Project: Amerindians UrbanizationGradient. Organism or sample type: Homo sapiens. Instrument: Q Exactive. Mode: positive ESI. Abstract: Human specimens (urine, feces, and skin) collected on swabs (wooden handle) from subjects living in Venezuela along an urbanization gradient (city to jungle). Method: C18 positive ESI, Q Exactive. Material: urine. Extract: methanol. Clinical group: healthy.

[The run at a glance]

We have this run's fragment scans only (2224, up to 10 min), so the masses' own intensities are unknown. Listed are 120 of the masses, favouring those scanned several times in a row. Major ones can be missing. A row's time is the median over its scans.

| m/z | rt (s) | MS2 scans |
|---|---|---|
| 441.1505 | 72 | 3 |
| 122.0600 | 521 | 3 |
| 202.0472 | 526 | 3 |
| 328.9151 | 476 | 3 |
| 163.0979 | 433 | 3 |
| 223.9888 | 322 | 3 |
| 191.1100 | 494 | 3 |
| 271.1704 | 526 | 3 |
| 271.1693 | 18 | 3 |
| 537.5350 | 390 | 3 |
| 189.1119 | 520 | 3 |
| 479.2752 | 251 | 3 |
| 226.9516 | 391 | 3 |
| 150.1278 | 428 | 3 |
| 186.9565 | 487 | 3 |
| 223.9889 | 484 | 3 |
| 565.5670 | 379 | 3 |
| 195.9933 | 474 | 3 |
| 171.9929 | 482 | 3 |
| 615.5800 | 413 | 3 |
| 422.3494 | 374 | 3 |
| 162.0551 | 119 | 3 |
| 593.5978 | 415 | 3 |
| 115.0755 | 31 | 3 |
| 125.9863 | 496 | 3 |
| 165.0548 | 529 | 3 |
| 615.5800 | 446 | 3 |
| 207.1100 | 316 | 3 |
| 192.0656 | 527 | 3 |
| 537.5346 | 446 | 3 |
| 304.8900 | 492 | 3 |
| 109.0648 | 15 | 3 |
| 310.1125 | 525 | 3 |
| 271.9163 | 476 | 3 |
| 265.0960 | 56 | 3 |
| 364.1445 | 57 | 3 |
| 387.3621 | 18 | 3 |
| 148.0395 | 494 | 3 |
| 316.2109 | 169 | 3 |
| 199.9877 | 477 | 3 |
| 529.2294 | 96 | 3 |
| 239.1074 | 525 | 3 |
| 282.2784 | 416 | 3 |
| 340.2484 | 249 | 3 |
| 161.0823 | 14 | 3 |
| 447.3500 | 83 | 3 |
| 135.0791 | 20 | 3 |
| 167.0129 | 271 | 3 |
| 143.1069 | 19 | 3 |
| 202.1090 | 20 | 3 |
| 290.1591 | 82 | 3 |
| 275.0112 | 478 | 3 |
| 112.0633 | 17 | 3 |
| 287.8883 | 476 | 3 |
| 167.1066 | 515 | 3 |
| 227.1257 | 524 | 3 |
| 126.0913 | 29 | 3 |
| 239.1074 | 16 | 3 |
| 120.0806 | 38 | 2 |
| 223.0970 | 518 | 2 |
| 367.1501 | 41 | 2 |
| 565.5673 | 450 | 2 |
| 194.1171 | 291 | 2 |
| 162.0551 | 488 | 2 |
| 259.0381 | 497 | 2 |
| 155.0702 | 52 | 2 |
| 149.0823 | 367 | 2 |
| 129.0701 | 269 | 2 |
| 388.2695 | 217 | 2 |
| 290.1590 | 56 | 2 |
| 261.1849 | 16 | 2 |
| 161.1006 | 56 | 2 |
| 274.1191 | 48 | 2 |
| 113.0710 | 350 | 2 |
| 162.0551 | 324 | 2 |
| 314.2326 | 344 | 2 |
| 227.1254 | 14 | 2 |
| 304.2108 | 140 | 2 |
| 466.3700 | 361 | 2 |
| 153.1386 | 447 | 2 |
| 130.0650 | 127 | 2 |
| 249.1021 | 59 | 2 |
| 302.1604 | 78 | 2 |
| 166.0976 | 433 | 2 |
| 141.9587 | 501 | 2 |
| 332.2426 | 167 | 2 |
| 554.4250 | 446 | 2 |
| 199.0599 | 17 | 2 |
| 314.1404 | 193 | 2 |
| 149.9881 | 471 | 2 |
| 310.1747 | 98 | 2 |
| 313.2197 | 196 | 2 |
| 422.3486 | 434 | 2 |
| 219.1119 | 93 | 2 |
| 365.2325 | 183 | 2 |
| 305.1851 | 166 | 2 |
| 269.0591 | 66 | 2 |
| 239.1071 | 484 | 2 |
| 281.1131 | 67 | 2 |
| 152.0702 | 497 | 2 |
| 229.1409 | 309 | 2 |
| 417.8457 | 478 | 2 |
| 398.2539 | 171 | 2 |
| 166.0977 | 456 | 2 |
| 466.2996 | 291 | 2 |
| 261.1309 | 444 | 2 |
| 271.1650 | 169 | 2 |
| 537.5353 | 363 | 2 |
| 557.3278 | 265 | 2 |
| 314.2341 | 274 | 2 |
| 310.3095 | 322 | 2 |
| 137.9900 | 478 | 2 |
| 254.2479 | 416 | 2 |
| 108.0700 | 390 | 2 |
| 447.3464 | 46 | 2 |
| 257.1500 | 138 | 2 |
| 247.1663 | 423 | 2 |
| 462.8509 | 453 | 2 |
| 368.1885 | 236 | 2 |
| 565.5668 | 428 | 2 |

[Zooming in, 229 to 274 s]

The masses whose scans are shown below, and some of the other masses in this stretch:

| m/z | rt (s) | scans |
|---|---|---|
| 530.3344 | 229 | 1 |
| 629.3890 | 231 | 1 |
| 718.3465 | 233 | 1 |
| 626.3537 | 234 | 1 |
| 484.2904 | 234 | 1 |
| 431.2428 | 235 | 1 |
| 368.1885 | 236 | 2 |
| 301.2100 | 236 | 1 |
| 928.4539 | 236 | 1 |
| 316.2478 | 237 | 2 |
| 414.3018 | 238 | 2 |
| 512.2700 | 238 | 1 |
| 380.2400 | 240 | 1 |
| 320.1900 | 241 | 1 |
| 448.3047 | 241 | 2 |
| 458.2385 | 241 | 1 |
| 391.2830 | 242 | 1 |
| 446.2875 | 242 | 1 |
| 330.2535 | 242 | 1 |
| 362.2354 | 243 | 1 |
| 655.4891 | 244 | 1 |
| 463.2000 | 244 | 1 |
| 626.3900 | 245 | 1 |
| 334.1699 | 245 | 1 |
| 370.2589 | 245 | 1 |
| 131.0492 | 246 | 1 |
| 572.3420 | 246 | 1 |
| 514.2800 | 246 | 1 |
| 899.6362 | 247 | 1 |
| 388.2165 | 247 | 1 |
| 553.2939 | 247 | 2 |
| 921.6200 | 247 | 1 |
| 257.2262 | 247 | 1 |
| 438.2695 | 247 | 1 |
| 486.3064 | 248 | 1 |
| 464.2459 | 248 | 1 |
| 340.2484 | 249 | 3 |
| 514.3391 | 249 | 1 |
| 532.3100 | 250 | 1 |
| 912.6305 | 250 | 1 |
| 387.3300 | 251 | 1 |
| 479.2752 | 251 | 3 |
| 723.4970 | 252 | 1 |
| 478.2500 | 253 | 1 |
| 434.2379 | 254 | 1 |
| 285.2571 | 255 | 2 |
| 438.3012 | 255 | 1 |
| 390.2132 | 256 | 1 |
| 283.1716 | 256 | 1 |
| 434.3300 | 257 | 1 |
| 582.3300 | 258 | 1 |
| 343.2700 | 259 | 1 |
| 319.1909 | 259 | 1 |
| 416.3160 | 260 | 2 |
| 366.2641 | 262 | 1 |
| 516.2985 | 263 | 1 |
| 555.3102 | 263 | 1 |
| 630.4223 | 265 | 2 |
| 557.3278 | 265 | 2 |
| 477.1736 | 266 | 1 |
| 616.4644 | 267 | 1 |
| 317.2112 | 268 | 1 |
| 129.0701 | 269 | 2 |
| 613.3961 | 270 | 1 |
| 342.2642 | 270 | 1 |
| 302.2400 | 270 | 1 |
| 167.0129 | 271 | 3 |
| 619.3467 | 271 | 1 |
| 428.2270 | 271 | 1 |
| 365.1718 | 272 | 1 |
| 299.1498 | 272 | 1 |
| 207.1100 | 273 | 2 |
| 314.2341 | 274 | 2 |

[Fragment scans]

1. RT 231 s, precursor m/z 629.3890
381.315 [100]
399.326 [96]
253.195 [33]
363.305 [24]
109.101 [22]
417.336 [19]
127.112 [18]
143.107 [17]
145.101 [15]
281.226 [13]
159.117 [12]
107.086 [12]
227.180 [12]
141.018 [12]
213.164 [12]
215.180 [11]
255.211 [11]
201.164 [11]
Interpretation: Likely formula C33H56O11 ([M+H]+, ion C33H57O11+). Confidence 0.93. Likely class: Steroids and steroid derivatives.
Peak formulas, by exact mass: 107.086 = C8H11+ | 109.101 = C8H13+ | 127.112 = C8H15O+ | 141.018 = C6H5O4+ | 143.107 = C8H15O2+ | 145.101 = C11H13+ | 159.117 = C12H15+ | 201.164 = C15H21+ | 213.164 = C16H21+ | 215.180 = C16H23+ | 227.180 = C17H23+ | 253.195 = C19H25+ | 255.211 = C19H27+ | 281.226 = C21H29+ | 399.326 = C27H43O2+ | 417.336 = C27H45O3+

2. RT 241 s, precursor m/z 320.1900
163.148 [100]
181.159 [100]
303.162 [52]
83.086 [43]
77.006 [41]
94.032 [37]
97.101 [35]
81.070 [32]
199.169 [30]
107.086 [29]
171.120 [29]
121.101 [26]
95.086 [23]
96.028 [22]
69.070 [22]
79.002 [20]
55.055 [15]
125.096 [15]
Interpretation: Likely formula C15H29NO4S ([M+H]+, ion C15H30NO4S+). Confidence 0.96. Likely class: Carboxylic acids and derivatives.
Peak formulas, by exact mass: 55.055 = C4H7+ | 69.070 = C5H9+ | 77.006 = C2H5OS+ | 81.070 = C6H9+ | 83.086 = C6H11+ | 94.032 = C2H8NOS+ | 95.086 = C7H11+ | 97.101 = C7H13+ | 107.086 = C8H11+ | 121.101 = C9H13+ | 125.096 = C8H13O+ | 163.148 = C12H19+ | 171.120 = C10H19S+ | 181.159 = C12H21O+ | 199.169 = C12H23O2+ | 303.162 = C15H27O4S+ (loss of NH3)
Structure candidates for C15H29NO4S [M+H]+, most likely first: CCCCCCCCCC(CC(=O)O)SCC(N)C(=O)O (in silico): 0.18 | other: 0.82

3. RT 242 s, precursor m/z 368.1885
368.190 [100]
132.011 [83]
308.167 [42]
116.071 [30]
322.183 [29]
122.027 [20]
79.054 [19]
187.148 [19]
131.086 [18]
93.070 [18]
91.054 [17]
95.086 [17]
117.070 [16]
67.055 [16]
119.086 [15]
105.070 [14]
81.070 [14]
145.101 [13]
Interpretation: Likely formula C19H29NO4S ([M+H]+, ion C19H30NO4S+). Confidence 0.91.
Peak formulas, by exact mass: 67.055 = C5H7+ | 79.054 = C6H7+ | 81.070 = C6H9+ | 91.054 = C7H7+ | 93.070 = C7H9+ | 95.086 = C7H11+ | 105.070 = C8H9+ | 116.071 = C5H10NO2+ | 117.070 = C9H9+ | 119.086 = C9H11+ | 122.027 = C3H8NO2S+ | 131.086 = C10H11+ | 132.011 = C4H6NO2S+ | 145.101 = C11H13+ | 187.148 = C14H19+ | 308.167 = C17H26NO2S+ (loss of C2H4O2) | 322.183 = C18H28NO2S+ (loss of CH2O2) | 368.190 = precursor

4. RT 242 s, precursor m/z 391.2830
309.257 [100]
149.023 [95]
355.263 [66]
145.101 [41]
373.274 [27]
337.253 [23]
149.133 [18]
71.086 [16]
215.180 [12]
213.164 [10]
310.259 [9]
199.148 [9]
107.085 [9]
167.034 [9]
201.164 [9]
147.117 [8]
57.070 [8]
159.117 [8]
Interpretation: Ion formula C24H39O4+; adduct and structure open. Confidence 1.00. Likely class: Steroids and steroid derivatives.
Peak formulas, by exact mass: 57.070 = C4H9+ | 71.086 = C5H11+ | 107.085 = C8H11+ | 145.101 = C11H13+ | 147.117 = C11H15+ | 149.023 = C8H5O3+ | 149.133 = C11H17+ | 159.117 = C12H15+ | 167.034 = C8H7O4+ | 199.148 = C15H19+ | 201.164 = C15H21+ | 213.164 = C16H21+ | 215.180 = C16H23+ | 309.257 = C23H33+ | 337.253 = C24H33O+ (loss of 3 H2O) | 355.263 = C24H35O2+ (loss of 2 H2O) | 373.274 = C24H37O3+ (loss of H2O)

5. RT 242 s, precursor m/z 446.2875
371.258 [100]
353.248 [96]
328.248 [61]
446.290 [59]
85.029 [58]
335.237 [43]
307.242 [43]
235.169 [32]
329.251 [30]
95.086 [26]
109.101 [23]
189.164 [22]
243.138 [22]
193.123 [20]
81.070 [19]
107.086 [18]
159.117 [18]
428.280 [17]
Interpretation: Ion formula C26H40NO5+; adduct and structure open. Confidence 1.00. Likely class: Steroids and steroid derivatives.
Peak formulas, by exact mass: 81.070 = C6H9+ | 85.029 = C4H5O2+ | 95.086 = C7H11+ | 107.086 = C8H11+ | 109.101 = C8H13+ | 159.117 = C12H15+ | 189.164 = C14H21+ | 193.123 = C12H17O2+ | 235.169 = C15H23O2+ | 243.138 = C16H19O2+ | 307.242 = C23H31+ | 328.248 = C18H34NO4+ | 335.237 = C24H31O+ | 353.248 = C24H33O2+ (loss of C2H7NO3) | 371.258 = C24H35O3+ (loss of C2H5NO2) | 428.280 = C26H38NO4+ (loss of H2O) | 446.290 = precursor
Structure candidates for C26H39NO5 [M+H]+, most likely first: CC(CCC(=O)NCC(=O)O)C1CCC2C3CCC4CC(O)CCC4(C)C3=CC(=O)C12C (in silico): 0.08 | CC(CCC(=O)NCC(=O)O)C1CCC2C3C(=O)C=C4CC(O)CCC4(C)C3CCC12C: 0.03 | other: 0.89

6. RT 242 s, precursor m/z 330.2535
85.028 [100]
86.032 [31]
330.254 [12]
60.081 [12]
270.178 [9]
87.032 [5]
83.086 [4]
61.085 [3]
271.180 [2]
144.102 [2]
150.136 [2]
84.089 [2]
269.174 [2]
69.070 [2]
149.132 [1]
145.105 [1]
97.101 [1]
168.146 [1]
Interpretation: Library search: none. Formula: undetermined. By mass alone: 85.028 C4H5O2+, 60.081 C3H10N+. Commonly read as 85.028 (the acylcarnitine marker), though other structures fit.

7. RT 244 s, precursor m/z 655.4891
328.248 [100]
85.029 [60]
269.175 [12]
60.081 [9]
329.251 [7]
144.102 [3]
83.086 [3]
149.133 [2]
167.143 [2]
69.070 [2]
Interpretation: Ion formula C36H67N2O8+; adduct and structure open. Confidence 0.98. Likely class: Fatty Acyls.
Peak formulas, by exact mass: 60.081 = C3H10N+ | 85.029 = C4H5O2+ | 269.175 = C15H25O4+ | 328.248 = C18H34NO4+

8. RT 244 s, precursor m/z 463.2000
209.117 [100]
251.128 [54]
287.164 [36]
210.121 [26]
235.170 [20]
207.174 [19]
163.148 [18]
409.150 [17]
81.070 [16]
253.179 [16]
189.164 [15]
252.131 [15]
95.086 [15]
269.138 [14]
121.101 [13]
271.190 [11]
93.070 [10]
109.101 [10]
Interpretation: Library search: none. Formula: undetermined. By mass alone: 163.148 C12H19+, 121.101 C9H13+, 109.101 C8H13+, 95.086 C7H11+, 93.070 C7H9+, 81.070 C6H9+.

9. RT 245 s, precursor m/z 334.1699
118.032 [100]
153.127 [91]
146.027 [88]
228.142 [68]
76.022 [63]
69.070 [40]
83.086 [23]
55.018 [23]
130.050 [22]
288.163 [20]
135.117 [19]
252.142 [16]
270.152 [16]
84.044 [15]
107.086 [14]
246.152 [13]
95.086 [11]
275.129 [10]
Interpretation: Likely formula C15H27NO5S ([M+H]+, ion C15H28NO5S+). Confidence 0.99. Likely class: Carboxylic acids and derivatives.
Peak formulas, by exact mass: 55.018 = C3H3O+ | 69.070 = C5H9+ | 76.022 = C2H6NS+ | 83.086 = C6H11+ | 84.044 = C4H6NO+ | 95.086 = C7H11+ | 107.086 = C8H11+ | 118.032 = C4H8NOS+ | 130.050 = C5H8NO3+ | 135.117 = C10H15+ | 146.027 = C5H8NO2S+ | 153.127 = C10H17O+ | 228.142 = C12H22NOS+ | 246.152 = C12H24NO2S+ (loss of C3H4O3) | 252.142 = C14H22NOS+ | 270.152 = C14H24NO2S+ (loss of CH2O2 + H2O) | 288.163 = C14H26NO3S+ (loss of CH2O2)
Structure candidates for C15H27NO5S [M+H]+, most likely first: CCCCCCCC(CC(=O)O)SCC(NC(C)=O)C(=O)O (in silico): 0.11 | CCCCCCCC(O)CC(=O)SCC(NC(C)=O)C(=O)O (in silico): 0.04 | other: 0.85

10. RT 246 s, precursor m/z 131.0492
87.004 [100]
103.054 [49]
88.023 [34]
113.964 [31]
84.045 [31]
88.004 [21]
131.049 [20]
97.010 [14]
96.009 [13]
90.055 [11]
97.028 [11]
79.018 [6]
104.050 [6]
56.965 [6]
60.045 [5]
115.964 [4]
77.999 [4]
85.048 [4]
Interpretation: Ion formula C9H7O+; adduct and structure open. May be an in-source fragment. Much of the strong signal is not assigned to this ion.

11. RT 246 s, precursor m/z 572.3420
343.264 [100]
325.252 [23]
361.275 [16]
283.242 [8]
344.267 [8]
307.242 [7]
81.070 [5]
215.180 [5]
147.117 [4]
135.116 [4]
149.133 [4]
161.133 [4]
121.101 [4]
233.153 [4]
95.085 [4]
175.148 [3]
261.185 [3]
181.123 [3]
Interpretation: Likely formula C29H46O10 ([M+NH4]+, ion C29H50NO10+). Confidence 0.98. Likely class: Steroids and steroid derivatives.
Peak formulas, by exact mass: 81.070 = C6H9+ | 121.101 = C9H13+ | 135.116 = C10H15+ | 147.117 = C11H15+ | 149.133 = C11H17+ | 161.133 = C12H17+ | 215.180 = C16H23+ | 283.242 = C21H31+ | 307.242 = C23H31+ | 343.264 = C23H35O2+ | 361.275 = C23H37O3+
Structure candidates for C29H46O10 [M+NH4]+, most likely first: CC(CC(=O)O)C1CCC2C3C(O)CC4CC(OC5OC(C(=O)O)C(O)C(O)C5O)CCC4(C)C3CCC12C: 0.11 | CC(CC(=O)OC1OC(C(=O)O)C(O)C(O)C1O)C1CCC2C3C(O)CC4CC(O)CCC4(C)C3CCC12C: 0.04 | other: 0.85

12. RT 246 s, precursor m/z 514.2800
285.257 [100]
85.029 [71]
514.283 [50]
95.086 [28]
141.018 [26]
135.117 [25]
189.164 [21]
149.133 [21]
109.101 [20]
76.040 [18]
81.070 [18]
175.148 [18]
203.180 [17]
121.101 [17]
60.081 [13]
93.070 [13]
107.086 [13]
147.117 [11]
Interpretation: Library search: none. Candidate ion formulas, none certain: C29H40NO7+, score 0.76. If C29H40NO7+: fragments: 285.257 C21H33+, 203.180 C15H23+, 189.164 C14H21+, 175.148 C13H19+, 149.133 C11H17+, 147.117 C11H15+, 141.018 C6H5O4+, 135.117 C10H15+, 121.101 C9H13+, 109.101 C8H13+, 107.086 C8H11+, 95.086 C7H11+, 93.070 C7H9+, 85.029 C4H5O2+, 81.070 C6H9+.

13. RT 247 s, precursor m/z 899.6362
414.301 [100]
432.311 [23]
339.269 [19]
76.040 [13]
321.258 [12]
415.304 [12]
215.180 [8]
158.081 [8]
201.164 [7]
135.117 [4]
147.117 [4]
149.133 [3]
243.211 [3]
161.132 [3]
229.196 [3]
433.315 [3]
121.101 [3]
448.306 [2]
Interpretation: Ion formula C52H87N2O10+; adduct and structure open. Confidence 1.00. Likely class: Steroids and steroid derivatives.
Peak formulas, by exact mass: 76.040 = C2H6NO2+ | 158.081 = C7H12NO3+ | 201.164 = C15H21+ | 215.180 = C16H23+ | 321.258 = C24H33+ | 339.269 = C24H35O+ | 414.301 = C26H40NO3+ | 432.311 = C26H42NO4+

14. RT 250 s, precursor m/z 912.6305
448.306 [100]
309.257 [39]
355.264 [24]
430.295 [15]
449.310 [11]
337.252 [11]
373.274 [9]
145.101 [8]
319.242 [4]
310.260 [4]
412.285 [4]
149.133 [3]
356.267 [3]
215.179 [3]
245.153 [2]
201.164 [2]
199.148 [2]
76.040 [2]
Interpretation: Likely formula C26H41NO5 ([2M+NH4]+, ion C52H86N3O10+). Confidence 0.88. Likely class: Steroids and steroid derivatives. This ion alone may not settle the call.
Peak formulas, by exact mass: 145.101 = C11H13+ | 309.257 = C23H33+ | 337.252 = C24H33O+ | 355.264 = C24H35O2+ | 373.274 = C24H37O3+ | 430.295 = C26H40NO4+ | 448.306 = C26H42NO5+

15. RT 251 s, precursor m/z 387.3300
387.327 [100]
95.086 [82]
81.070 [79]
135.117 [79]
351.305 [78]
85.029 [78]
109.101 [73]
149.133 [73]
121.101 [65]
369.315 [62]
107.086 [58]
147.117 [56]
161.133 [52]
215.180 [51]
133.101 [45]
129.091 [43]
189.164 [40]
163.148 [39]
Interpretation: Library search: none. Formula: undetermined. By mass alone: 163.148 C12H19+, 161.133 C12H17+, 149.133 C11H17+, 147.117 C11H15+, 135.117 C10H15+, 133.101 C10H13+, 121.101 C9H13+, 109.101 C8H13+, 107.086 C8H11+, 95.086 C7H11+, 85.029 C4H5O2+, 81.070 C6H9+.

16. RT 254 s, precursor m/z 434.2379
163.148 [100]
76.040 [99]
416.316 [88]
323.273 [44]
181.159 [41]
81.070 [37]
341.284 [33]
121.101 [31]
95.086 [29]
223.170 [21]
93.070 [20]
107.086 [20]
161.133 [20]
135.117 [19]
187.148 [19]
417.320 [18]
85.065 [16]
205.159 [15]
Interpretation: Ion formula probably C20H36NO9+. This scan alone may not settle the call. Confidence 0.74.
Peak formulas, by exact mass: 81.070 = C6H9+ | 85.065 = C5H9O+ | 93.070 = C7H9+ | 95.086 = C7H11+ | 107.086 = C8H11+ | 121.101 = C9H13+ | 135.117 = C10H15+ | 161.133 = C12H17+ | 163.148 = C12H19+ | 181.159 = C12H21O+ | 187.148 = C14H19+ | 205.159 = C14H21O+ | 223.170 = C14H23O2+

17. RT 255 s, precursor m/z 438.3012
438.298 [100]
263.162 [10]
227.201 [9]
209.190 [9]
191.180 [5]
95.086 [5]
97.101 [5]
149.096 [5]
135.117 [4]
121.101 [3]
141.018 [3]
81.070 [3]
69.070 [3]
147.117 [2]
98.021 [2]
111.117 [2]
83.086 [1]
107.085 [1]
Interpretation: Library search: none. Candidate ion formulas, none certain: C23H45NNaO3S+, score 0.11. By mass alone: 149.096 C10H13O+, 147.117 C11H15+, 135.117 C10H15+, 121.101 C9H13+, 111.117 C8H15+, 107.085 C8H11+, 97.101 C7H13+, 95.086 C7H11+, 83.086 C6H11+, 81.070 C6H9+, 69.070 C5H9+.

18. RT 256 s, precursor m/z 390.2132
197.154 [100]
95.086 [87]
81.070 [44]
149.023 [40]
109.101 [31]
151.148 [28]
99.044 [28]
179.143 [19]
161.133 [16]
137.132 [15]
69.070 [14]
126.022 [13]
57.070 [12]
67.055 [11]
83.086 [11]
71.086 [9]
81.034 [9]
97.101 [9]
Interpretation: Ion formula probably C18H32NO8+. Confidence 0.53.
Peak formulas, by exact mass: 57.070 = C4H9+ | 67.055 = C5H7+ | 69.070 = C5H9+ | 71.086 = C5H11+ | 81.034 = C5H5O+ | 81.070 = C6H9+ | 83.086 = C6H11+ | 95.086 = C7H11+ | 97.101 = C7H13+ | 99.044 = C5H7O2+ | 109.101 = C8H13+ | 137.132 = C10H17+ | 149.023 = C8H5O3+ | 151.148 = C11H19+ | 161.133 = C12H17+ | 179.143 = C12H19O+ | 197.154 = C12H21O2+

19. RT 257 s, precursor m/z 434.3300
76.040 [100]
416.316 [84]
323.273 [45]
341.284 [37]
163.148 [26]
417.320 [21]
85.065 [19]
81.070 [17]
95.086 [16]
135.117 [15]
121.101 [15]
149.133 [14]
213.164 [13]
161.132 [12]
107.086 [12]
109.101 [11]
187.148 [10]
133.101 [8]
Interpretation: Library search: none. Formula: undetermined. By mass alone: 163.148 C12H19+, 161.132 C12H17+, 149.133 C11H17+, 135.117 C10H15+, 133.101 C10H13+, 121.101 C9H13+, 109.101 C8H13+, 107.086 C8H11+, 95.086 C7H11+, 85.065 C5H9O+, 81.070 C6H9+, 76.040 C2H6NO2+.

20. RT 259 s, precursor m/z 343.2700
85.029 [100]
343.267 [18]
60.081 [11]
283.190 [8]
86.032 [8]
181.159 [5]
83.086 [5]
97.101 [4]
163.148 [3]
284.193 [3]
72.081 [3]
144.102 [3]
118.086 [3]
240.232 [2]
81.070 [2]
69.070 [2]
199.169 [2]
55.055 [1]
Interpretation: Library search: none. Candidate ion formulas, none certain: C17H35N4O3+, score 0.49. By mass alone: 85.029 C4H5O2+, 60.081 C3H10N+. Commonly read as 85.029 (the acylcarnitine marker), though other structures fit.

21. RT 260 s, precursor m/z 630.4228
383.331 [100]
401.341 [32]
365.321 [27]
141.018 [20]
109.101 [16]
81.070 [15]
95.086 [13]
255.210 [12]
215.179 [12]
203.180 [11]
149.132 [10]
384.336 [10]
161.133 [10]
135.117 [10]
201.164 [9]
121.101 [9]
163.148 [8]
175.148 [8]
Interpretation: Likely formula C33H56O10 ([M+NH4]+, ion C33H60NO10+). Confidence 0.97. Likely class: Steroids and steroid derivatives.
Peak formulas, by exact mass: 81.070 = C6H9+ | 95.086 = C7H11+ | 109.101 = C8H13+ | 121.101 = C9H13+ | 135.117 = C10H15+ | 141.018 = C6H5O4+ | 149.132 = C11H17+ | 161.133 = C12H17+ | 163.148 = C12H19+ | 175.148 = C13H19+ | 201.164 = C15H21+ | 203.180 = C15H23+ | 215.179 = C16H23+ | 255.210 = C19H27+ | 401.341 = C27H45O2+

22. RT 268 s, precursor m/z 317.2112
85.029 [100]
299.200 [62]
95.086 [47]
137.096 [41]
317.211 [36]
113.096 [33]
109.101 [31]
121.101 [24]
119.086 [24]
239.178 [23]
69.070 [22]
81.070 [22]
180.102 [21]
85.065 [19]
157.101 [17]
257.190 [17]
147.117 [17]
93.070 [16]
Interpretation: Ion formula C20H29O3+; adduct and structure open. Confidence 1.00.
Peak formulas, by exact mass: 69.070 = C5H9+ | 81.070 = C6H9+ | 85.029 = C4H5O2+ | 85.065 = C5H9O+ | 93.070 = C7H9+ | 95.086 = C7H11+ | 109.101 = C8H13+ | 113.096 = C7H13O+ | 119.086 = C9H11+ | 121.101 = C9H13+ | 137.096 = C9H13O+ | 147.117 = C11H15+ | 157.101 = C12H13+ | 239.178 = C18H23+ (loss of C2H6O3) | 257.190 = C18H25O+ (loss of C2H4O2) | 299.200 = C20H27O2+ (loss of H2O) | 317.211 = precursor

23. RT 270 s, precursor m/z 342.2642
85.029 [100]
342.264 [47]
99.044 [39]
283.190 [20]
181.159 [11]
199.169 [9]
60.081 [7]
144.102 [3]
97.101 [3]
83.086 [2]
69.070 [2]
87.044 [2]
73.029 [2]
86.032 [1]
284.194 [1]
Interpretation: CAR 12:1, C19H35NO4, [M+H]+; acylcarnitine by its class-specific fragments.
Peak formulas, by exact mass: 60.081 = C3H10N+ | 85.029 = C4H5O2+ | 99.044 = C5H7O2+ | 181.159 = C12H21O+ | 199.169 = C12H23O2+ | 283.190 = C16H27O4+ (loss of C3H9N) | 342.264 = precursor

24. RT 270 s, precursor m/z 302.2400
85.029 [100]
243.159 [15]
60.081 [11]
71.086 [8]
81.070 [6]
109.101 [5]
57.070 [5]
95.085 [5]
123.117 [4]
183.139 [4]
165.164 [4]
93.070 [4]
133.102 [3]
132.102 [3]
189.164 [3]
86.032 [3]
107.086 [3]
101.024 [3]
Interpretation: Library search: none. Formula: undetermined. By mass alone: 85.029 C4H5O2+, 81.070 C6H9+, 71.086 C5H11+, 60.081 C3H10N+. Commonly read as 85.029 (the acylcarnitine marker), though other structures fit.

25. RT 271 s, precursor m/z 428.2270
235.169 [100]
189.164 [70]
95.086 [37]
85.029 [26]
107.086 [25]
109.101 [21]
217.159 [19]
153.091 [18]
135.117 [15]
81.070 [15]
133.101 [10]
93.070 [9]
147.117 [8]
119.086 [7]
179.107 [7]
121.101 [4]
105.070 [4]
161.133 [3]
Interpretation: Likely formula C21H30O8 ([M+NH4]+, ion C21H34NO8+). Confidence 0.90.
Peak formulas, by exact mass: 81.070 = C6H9+ | 85.029 = C4H5O2+ | 93.070 = C7H9+ | 95.086 = C7H11+ | 107.086 = C8H11+ | 109.101 = C8H13+ | 119.086 = C9H11+ | 133.101 = C10H13+ | 135.117 = C10H15+ | 147.117 = C11H15+ | 153.091 = C9H13O2+ | 179.107 = C11H15O2+ | 189.164 = C14H21+ | 217.159 = C15H21O+ | 235.169 = C15H23O2+

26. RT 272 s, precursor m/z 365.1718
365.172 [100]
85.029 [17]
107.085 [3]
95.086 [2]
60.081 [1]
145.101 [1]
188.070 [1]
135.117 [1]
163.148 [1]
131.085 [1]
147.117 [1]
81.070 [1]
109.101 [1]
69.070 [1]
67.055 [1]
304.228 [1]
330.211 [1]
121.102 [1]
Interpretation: Likely formula C18H30O5 ([M+K]+, ion C18H30KO5+). This ion alone may not settle the call. Confidence 0.70.
Peak formulas, by exact mass: 67.055 = C5H7+ | 69.070 = C5H9+ | 81.070 = C6H9+ | 85.029 = C4H5O2+ | 95.086 = C7H11+ | 107.085 = C8H11+ | 109.101 = C8H13+ | 121.102 = C9H13+ | 131.085 = C10H11+ | 135.117 = C10H15+ | 145.101 = C11H13+ | 147.117 = C11H15+ | 163.148 = C12H19+ | 365.172 = precursor

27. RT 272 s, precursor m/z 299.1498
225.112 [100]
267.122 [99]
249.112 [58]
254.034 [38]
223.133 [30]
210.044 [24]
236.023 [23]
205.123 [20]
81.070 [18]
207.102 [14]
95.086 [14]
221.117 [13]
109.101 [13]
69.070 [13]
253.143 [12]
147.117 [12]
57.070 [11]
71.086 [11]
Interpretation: Likely formula C15H22O6 ([M+H]+, ion C15H23O6+). Confidence 0.99.
Peak formulas, by exact mass: 57.070 = C4H9+ | 69.070 = C5H9+ | 71.086 = C5H11+ | 81.070 = C6H9+ | 95.086 = C7H11+ | 109.101 = C8H13+ | 147.117 = C11H15+ | 205.123 = C13H17O2+ (loss of C2H6O4) | 207.102 = C12H15O3+ (loss of C3H8O3) | 221.117 = C13H17O3+ (loss of C2H6O3) | 223.133 = C13H19O3+ (loss of C2H4O3) | 225.112 = C12H17O4+ (loss of C3H6O2) | 249.112 = C14H17O4+ | 253.143 = C14H21O4+ (loss of CH2O2) | 267.122 = C14H19O5+ (loss of CH4O)

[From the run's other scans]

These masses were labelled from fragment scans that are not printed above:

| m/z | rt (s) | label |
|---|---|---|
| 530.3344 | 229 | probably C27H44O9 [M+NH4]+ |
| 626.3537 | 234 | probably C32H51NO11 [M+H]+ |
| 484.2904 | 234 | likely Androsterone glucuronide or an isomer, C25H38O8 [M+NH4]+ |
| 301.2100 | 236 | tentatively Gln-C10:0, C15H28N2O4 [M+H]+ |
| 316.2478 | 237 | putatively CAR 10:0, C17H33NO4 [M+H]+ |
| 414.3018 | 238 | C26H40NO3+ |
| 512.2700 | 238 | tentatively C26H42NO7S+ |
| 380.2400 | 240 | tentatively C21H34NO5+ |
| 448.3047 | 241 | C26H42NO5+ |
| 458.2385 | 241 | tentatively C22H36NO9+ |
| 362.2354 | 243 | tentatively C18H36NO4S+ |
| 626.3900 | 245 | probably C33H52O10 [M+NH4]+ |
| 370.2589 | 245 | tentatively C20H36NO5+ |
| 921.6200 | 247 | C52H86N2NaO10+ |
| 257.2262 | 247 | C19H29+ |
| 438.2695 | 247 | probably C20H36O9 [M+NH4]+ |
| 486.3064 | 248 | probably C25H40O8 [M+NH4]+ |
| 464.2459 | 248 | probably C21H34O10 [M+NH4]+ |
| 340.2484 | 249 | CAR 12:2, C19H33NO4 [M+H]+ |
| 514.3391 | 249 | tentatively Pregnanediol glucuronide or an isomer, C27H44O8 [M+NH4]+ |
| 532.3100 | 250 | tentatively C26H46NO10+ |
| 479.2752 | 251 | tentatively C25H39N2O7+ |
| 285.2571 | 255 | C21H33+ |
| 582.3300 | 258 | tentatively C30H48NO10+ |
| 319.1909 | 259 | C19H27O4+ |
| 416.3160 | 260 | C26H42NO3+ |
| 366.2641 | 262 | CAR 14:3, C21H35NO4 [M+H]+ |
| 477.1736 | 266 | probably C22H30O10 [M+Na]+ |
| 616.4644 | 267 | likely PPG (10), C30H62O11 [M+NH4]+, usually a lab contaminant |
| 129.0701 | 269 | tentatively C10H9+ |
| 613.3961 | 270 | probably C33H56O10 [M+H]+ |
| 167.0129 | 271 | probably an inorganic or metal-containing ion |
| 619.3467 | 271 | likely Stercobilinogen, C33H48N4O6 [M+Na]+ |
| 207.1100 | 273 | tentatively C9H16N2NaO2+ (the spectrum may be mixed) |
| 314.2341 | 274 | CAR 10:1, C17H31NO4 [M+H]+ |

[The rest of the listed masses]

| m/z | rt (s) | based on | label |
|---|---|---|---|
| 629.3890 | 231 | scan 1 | probably C33H56O11 [M+H]+ |
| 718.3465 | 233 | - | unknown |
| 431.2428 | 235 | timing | probably [M+H-2H2O]+ of the molecule that gives 484.2904 (likely Androsterone glucuronide or an isomer) |
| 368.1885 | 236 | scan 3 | probably C19H29NO4S [M+H]+ |
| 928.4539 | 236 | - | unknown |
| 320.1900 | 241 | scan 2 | probably C15H29NO4S [M+H]+ |
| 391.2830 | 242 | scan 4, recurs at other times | C24H39O4+ (perhaps background, or a peak's tail) |
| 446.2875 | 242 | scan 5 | C26H40NO5+ |
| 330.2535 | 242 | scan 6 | unknown |
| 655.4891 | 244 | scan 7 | C36H67N2O8+ |
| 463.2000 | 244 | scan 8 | unknown |
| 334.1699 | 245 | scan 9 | probably C15H27NO5S [M+H]+ |
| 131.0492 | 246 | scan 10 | probably C9H7O+ (the spectrum may be mixed) |
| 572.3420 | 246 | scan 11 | probably C29H46O10 [M+NH4]+ |
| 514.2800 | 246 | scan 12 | unknown |
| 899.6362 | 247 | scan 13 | C52H87N2O10+ |
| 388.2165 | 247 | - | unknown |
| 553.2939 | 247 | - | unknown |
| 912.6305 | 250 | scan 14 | probably C26H41NO5 [2M+NH4]+ |
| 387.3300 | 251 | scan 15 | unknown |
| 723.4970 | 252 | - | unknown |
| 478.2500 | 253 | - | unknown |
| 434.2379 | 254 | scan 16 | tentatively C20H36NO9+ |
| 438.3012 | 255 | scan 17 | unknown |
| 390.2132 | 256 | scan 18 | tentatively C18H32NO8+ |
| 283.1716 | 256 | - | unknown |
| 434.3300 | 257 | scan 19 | unknown |
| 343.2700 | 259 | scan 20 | unknown |
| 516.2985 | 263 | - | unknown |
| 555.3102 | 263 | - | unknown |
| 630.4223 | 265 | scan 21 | probably C33H56O10 [M+NH4]+ |
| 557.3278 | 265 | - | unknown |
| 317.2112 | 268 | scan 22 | C20H29O3+ |
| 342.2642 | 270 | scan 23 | CAR 12:1, C19H35NO4 [M+H]+ |
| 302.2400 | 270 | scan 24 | unknown |
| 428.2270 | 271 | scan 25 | probably C21H30O8 [M+NH4]+ |
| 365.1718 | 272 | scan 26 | probably C18H30O5 [M+K]+ |
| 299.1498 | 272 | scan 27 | probably C15H22O6 [M+H]+ |

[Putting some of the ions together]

- At 234 s, 2 masses probably come from one molecule, likely Androsterone glucuronide or an isomer (C25H38O8): 484.2904 [M+NH4]+ and 431.2428 [M+H-2H2O]+.